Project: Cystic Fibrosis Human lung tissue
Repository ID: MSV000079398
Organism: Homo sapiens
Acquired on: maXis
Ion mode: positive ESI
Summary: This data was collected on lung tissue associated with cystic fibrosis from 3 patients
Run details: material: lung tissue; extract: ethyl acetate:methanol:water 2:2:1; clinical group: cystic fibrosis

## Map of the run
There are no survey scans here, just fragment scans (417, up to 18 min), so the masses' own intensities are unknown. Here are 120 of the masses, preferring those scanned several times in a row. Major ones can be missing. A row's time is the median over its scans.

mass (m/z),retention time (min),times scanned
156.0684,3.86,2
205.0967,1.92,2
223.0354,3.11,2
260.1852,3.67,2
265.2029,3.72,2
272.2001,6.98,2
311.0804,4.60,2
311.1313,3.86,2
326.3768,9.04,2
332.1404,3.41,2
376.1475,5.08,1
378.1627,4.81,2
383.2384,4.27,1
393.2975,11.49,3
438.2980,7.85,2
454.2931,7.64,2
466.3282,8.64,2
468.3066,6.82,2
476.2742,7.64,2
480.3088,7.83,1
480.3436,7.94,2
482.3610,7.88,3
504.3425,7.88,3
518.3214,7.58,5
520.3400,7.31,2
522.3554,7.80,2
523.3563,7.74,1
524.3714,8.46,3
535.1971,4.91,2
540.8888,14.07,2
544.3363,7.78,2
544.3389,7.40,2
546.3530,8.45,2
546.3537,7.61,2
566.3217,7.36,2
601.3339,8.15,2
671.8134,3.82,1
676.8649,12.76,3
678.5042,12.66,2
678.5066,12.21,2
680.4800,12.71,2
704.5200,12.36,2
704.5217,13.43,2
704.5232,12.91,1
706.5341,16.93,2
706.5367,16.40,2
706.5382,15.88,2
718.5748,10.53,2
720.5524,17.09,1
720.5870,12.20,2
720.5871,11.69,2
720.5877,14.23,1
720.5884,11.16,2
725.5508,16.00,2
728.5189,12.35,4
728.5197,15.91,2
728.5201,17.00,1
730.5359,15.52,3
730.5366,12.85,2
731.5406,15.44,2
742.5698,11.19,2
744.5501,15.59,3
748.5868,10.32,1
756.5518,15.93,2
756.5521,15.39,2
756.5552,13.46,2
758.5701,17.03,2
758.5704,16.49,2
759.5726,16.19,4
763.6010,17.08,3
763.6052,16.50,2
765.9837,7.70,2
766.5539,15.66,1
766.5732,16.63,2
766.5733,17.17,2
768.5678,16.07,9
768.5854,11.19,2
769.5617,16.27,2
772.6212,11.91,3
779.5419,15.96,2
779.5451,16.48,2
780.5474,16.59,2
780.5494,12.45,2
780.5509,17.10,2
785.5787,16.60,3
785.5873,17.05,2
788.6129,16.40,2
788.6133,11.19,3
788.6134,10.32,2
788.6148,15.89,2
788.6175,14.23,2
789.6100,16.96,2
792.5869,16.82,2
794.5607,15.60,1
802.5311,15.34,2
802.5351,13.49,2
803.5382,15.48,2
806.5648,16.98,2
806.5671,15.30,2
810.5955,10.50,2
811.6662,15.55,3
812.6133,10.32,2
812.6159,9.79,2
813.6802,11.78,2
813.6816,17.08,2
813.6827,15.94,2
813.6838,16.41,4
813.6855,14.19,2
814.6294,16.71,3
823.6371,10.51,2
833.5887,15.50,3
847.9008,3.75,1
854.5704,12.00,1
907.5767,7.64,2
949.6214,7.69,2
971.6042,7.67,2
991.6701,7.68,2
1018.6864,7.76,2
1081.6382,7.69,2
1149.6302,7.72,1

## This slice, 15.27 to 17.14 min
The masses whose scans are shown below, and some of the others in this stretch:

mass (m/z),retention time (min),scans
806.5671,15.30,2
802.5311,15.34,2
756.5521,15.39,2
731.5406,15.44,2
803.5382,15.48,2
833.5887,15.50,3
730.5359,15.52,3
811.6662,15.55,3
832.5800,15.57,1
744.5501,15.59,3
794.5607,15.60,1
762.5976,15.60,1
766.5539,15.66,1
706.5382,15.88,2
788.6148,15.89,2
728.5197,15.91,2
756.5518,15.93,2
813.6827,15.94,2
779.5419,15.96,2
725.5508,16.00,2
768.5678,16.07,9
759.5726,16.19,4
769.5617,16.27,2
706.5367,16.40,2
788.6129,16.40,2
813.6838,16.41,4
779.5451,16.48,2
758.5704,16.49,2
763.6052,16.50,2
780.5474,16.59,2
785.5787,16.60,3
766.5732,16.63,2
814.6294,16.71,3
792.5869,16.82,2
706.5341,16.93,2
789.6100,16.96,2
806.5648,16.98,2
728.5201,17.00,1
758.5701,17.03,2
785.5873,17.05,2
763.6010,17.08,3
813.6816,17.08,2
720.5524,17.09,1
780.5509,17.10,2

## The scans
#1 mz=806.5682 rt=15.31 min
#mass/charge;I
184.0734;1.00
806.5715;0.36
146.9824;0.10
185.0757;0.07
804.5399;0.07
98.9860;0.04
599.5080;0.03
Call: Ion C46H81NO8P+, likely [M+H]+ of C46H80NO8P; structure open. Confidence 0.93. Likely class: Glycerophospholipids.

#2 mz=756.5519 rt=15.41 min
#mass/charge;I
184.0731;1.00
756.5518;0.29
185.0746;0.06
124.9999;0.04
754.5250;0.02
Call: Fragments are those of a phosphatidylcholine. Mass fits PC 34:3, C42H78NO8P, as [M+H]+.

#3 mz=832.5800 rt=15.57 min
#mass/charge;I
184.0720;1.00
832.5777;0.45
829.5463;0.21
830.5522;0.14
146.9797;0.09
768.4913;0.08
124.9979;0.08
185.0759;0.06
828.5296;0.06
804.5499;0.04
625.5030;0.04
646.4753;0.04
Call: Ion C48H83NO8P+, likely [M+H]+ of C48H82NO8P; structure open. Confidence 0.95. Likely class: Glycerophospholipids.
Peak formulas, by exact mass:
  832.5777 precursor
  804.5499 C46H79NO8P+ (loss of C2H4)

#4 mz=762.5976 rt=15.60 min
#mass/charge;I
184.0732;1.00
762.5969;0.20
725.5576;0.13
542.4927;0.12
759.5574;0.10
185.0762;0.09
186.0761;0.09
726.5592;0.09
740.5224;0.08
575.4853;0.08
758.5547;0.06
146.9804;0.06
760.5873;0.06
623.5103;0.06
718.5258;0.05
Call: [M+H]+ of PC 34:0, C42H84NO8P. Confidence 0.94.

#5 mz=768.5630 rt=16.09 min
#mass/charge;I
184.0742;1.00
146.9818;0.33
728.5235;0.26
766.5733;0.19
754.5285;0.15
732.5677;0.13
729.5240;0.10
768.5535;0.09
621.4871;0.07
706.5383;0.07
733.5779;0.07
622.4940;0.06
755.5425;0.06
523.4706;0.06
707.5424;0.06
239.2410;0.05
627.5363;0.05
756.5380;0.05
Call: Ion formula probably C40H81NO10P+. What was isolated is the M+2 isotope of that ion.

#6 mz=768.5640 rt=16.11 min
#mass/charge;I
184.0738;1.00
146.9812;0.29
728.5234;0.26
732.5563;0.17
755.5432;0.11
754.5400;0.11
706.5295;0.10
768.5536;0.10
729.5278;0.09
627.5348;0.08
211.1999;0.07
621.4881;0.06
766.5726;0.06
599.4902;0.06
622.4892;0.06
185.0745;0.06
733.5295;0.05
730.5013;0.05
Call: Ion formula probably C40H81NO10P+. What was isolated is the M+2 isotope of that ion.

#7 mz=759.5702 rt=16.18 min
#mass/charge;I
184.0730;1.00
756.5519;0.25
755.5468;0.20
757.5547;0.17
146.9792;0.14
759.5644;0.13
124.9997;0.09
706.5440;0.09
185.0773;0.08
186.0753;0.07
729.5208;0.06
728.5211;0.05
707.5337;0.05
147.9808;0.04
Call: Likely the lipid PC 34:2 (C42H80NO8P, [M+H]+). What was isolated is the M+1 isotope of that ion. Confidence 0.78.

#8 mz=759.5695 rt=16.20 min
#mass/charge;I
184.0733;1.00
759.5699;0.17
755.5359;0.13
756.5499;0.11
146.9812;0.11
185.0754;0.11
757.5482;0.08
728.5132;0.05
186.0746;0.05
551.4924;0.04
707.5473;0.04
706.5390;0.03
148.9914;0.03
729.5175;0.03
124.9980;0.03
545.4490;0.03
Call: Likely the lipid PC 34:2 (C42H80NO8P, [M+H]+). What was isolated is the M+1 isotope of that ion. Confidence 0.88.

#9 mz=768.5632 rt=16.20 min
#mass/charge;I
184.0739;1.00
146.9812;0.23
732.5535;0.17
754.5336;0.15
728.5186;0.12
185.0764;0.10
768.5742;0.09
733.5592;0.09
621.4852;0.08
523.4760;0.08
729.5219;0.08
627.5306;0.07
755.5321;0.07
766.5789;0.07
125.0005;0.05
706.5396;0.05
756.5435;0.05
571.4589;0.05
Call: A weak lead: PC 32:0;O2, C40H80NO10P, [M+H]+. What was isolated is the M+2 isotope of that ion. Confidence 0.55.

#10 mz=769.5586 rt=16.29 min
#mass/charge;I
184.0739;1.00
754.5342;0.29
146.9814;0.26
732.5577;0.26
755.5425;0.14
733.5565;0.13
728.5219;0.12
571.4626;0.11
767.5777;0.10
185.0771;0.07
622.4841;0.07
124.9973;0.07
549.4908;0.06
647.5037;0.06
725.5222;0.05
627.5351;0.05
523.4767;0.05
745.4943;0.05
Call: Ion formula probably C43H79NO8P+.

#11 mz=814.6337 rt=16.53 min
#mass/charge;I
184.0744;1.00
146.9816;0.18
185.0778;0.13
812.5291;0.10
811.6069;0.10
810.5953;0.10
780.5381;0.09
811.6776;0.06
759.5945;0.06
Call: Ion C46H89NO8P+, likely [M+H]+ of C46H88NO8P; structure open. Confidence 0.90. Likely class: Glycerophospholipids. This scan alone may not settle the call.

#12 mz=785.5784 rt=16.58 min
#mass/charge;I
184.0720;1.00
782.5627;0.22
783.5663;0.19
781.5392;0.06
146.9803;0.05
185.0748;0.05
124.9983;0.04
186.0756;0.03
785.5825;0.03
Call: Ion formula probably C43H82N2O8P+. Another ion of the same compound would help confirm this. Confidence 0.61.

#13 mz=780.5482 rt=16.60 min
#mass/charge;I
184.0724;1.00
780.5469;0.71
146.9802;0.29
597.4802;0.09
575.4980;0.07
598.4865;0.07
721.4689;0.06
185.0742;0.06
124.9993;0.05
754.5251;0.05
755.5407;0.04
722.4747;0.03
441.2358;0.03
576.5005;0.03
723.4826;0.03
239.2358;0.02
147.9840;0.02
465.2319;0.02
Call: Ion formula probably C42H80NNaO8P+. Confidence 0.62. Likely class: Glycerophospholipids.

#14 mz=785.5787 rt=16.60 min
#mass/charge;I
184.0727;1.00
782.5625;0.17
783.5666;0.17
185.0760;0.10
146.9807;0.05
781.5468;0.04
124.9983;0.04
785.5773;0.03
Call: Ion formula probably C43H82N2O8P+. Another ion of the same compound would help confirm this. Confidence 0.57.

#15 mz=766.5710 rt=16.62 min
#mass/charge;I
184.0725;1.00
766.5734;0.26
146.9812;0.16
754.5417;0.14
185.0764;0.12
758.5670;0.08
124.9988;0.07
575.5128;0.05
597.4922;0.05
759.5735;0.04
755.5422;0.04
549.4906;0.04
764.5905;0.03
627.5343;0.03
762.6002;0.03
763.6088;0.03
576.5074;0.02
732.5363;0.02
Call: The ion is C44H81NO7P+. Confidence 0.92. Likely class: Glycerophospholipids. This scan alone may not settle the call.
Peak formulas, by exact mass:
  766.5734 precursor
  575.5128 C34H72O4P+

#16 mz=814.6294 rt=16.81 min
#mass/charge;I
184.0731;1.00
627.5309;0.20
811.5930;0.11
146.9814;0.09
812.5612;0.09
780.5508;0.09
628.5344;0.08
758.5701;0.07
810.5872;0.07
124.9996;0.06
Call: Ion C46H89NO8P+, likely [M+H]+ of C46H88NO8P; structure open. Confidence 0.92. Likely class: Glycerophospholipids. This scan alone may not settle the call.
Peak formulas, by exact mass:
  758.5701 C42H81NO8P+ (loss of C4H8)

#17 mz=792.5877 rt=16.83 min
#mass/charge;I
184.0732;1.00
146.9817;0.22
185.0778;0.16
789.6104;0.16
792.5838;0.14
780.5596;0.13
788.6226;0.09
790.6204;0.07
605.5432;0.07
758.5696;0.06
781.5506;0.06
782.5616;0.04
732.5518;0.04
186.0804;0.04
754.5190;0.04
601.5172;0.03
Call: Ion C46H83NO7P+, likely [M+H]+ of C46H82NO7P; structure open. Confidence 0.82. Likely class: Glycerophospholipids.

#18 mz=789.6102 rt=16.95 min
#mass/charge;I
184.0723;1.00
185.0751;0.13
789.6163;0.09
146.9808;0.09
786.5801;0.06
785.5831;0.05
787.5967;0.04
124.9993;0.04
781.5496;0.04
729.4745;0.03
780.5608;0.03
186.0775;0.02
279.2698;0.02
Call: Ion formula probably C43H86N2O8P+. Another ion of the same compound would help confirm this. Confidence 0.57.

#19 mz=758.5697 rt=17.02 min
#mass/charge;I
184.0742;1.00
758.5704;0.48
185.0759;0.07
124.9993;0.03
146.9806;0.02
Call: [M+H]+ of PC 34:2, C42H80NO8P. Confidence 0.97.

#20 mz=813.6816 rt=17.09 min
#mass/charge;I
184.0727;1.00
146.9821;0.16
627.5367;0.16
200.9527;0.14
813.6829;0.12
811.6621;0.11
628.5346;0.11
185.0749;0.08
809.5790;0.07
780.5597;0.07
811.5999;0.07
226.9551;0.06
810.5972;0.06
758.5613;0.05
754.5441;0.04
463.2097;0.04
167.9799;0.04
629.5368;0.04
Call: Ion C47H94N2O6P+, likely [M+H]+ of C47H93N2O6P; structure open. Confidence 0.89. Likely class: Sphingolipids.

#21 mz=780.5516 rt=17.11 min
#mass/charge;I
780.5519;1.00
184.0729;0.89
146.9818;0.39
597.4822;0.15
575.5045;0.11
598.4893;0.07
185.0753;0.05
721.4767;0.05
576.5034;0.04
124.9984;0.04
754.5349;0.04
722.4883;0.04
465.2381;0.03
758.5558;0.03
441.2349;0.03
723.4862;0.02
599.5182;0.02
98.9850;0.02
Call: Appears at about the same time as scan 19, and together they fit one molecule, C42H80NO8P, as [M+H]+ there and [M+Na]+ here. That would make the ion C42H80NNaO8P+.
Peak formulas, by exact mass:
  780.5519 precursor
  721.4767 C39H71NaO8P+ (loss of C3H9N)
  598.4893 C33H70NNaO4P+

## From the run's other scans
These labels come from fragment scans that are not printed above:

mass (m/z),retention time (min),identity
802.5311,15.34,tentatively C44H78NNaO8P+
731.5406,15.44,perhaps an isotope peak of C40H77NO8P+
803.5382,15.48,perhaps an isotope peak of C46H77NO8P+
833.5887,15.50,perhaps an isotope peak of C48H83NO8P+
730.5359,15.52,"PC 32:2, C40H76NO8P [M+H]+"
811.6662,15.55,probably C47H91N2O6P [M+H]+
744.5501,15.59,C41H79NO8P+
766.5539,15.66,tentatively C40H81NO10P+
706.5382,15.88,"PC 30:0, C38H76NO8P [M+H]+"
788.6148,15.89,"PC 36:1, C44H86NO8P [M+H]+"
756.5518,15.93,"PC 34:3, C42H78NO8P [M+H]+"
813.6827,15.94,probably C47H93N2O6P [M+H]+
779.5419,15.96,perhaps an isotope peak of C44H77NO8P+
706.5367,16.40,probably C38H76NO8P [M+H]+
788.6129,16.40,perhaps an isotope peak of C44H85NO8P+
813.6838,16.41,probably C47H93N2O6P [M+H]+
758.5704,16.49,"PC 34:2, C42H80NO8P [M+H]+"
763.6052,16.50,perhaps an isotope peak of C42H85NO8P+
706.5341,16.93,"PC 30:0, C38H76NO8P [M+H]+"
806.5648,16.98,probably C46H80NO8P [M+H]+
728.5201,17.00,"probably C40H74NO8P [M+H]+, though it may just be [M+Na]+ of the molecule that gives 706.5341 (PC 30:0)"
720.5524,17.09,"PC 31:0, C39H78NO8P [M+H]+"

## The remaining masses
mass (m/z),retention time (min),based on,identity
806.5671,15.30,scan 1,probably C46H80NO8P [M+H]+
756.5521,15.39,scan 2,"PC 34:3, C42H78NO8P [M+H]+"
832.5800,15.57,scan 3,probably C48H82NO8P [M+H]+
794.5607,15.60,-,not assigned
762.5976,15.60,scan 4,"PC 34:0, C42H84NO8P [M+H]+"
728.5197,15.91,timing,probably [M+Na]+ of the molecule that gives 706.5382 (PC 30:0)
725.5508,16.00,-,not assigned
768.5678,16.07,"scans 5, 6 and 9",perhaps an isotope peak of C40H81NO10P+
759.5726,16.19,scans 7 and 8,perhaps an isotope peak of C42H81NO8P+
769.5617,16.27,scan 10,perhaps an isotope peak of C43H79NO8P+
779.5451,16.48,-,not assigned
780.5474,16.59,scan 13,tentatively C42H80NNaO8P+
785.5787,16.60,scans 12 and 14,tentatively C43H82N2O8P+
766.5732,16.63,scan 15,probably C44H81NO7P+
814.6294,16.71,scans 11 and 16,probably C46H88NO8P [M+H]+
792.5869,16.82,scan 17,probably C46H82NO7P [M+H]+
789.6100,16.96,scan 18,tentatively C43H86N2O8P+
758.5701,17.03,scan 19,"PC 34:2, C42H80NO8P [M+H]+"
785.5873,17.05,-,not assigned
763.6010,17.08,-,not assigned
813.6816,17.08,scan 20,probably C47H93N2O6P [M+H]+
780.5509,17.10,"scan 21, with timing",probably [M+Na]+ of the molecule that gives 758.5701 (PC 34:2)

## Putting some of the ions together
- At 15.88 min, 2 masses probably come from one molecule, PC 30:0 (C38H76NO8P): 706.5382 [M+H]+ and 728.5197 [M+Na]+.
- At 17.03 min, 2 masses probably come from one molecule, PC 34:2 (C42H80NO8P): 758.5701 [M+H]+ and 780.5509 [M+Na]+.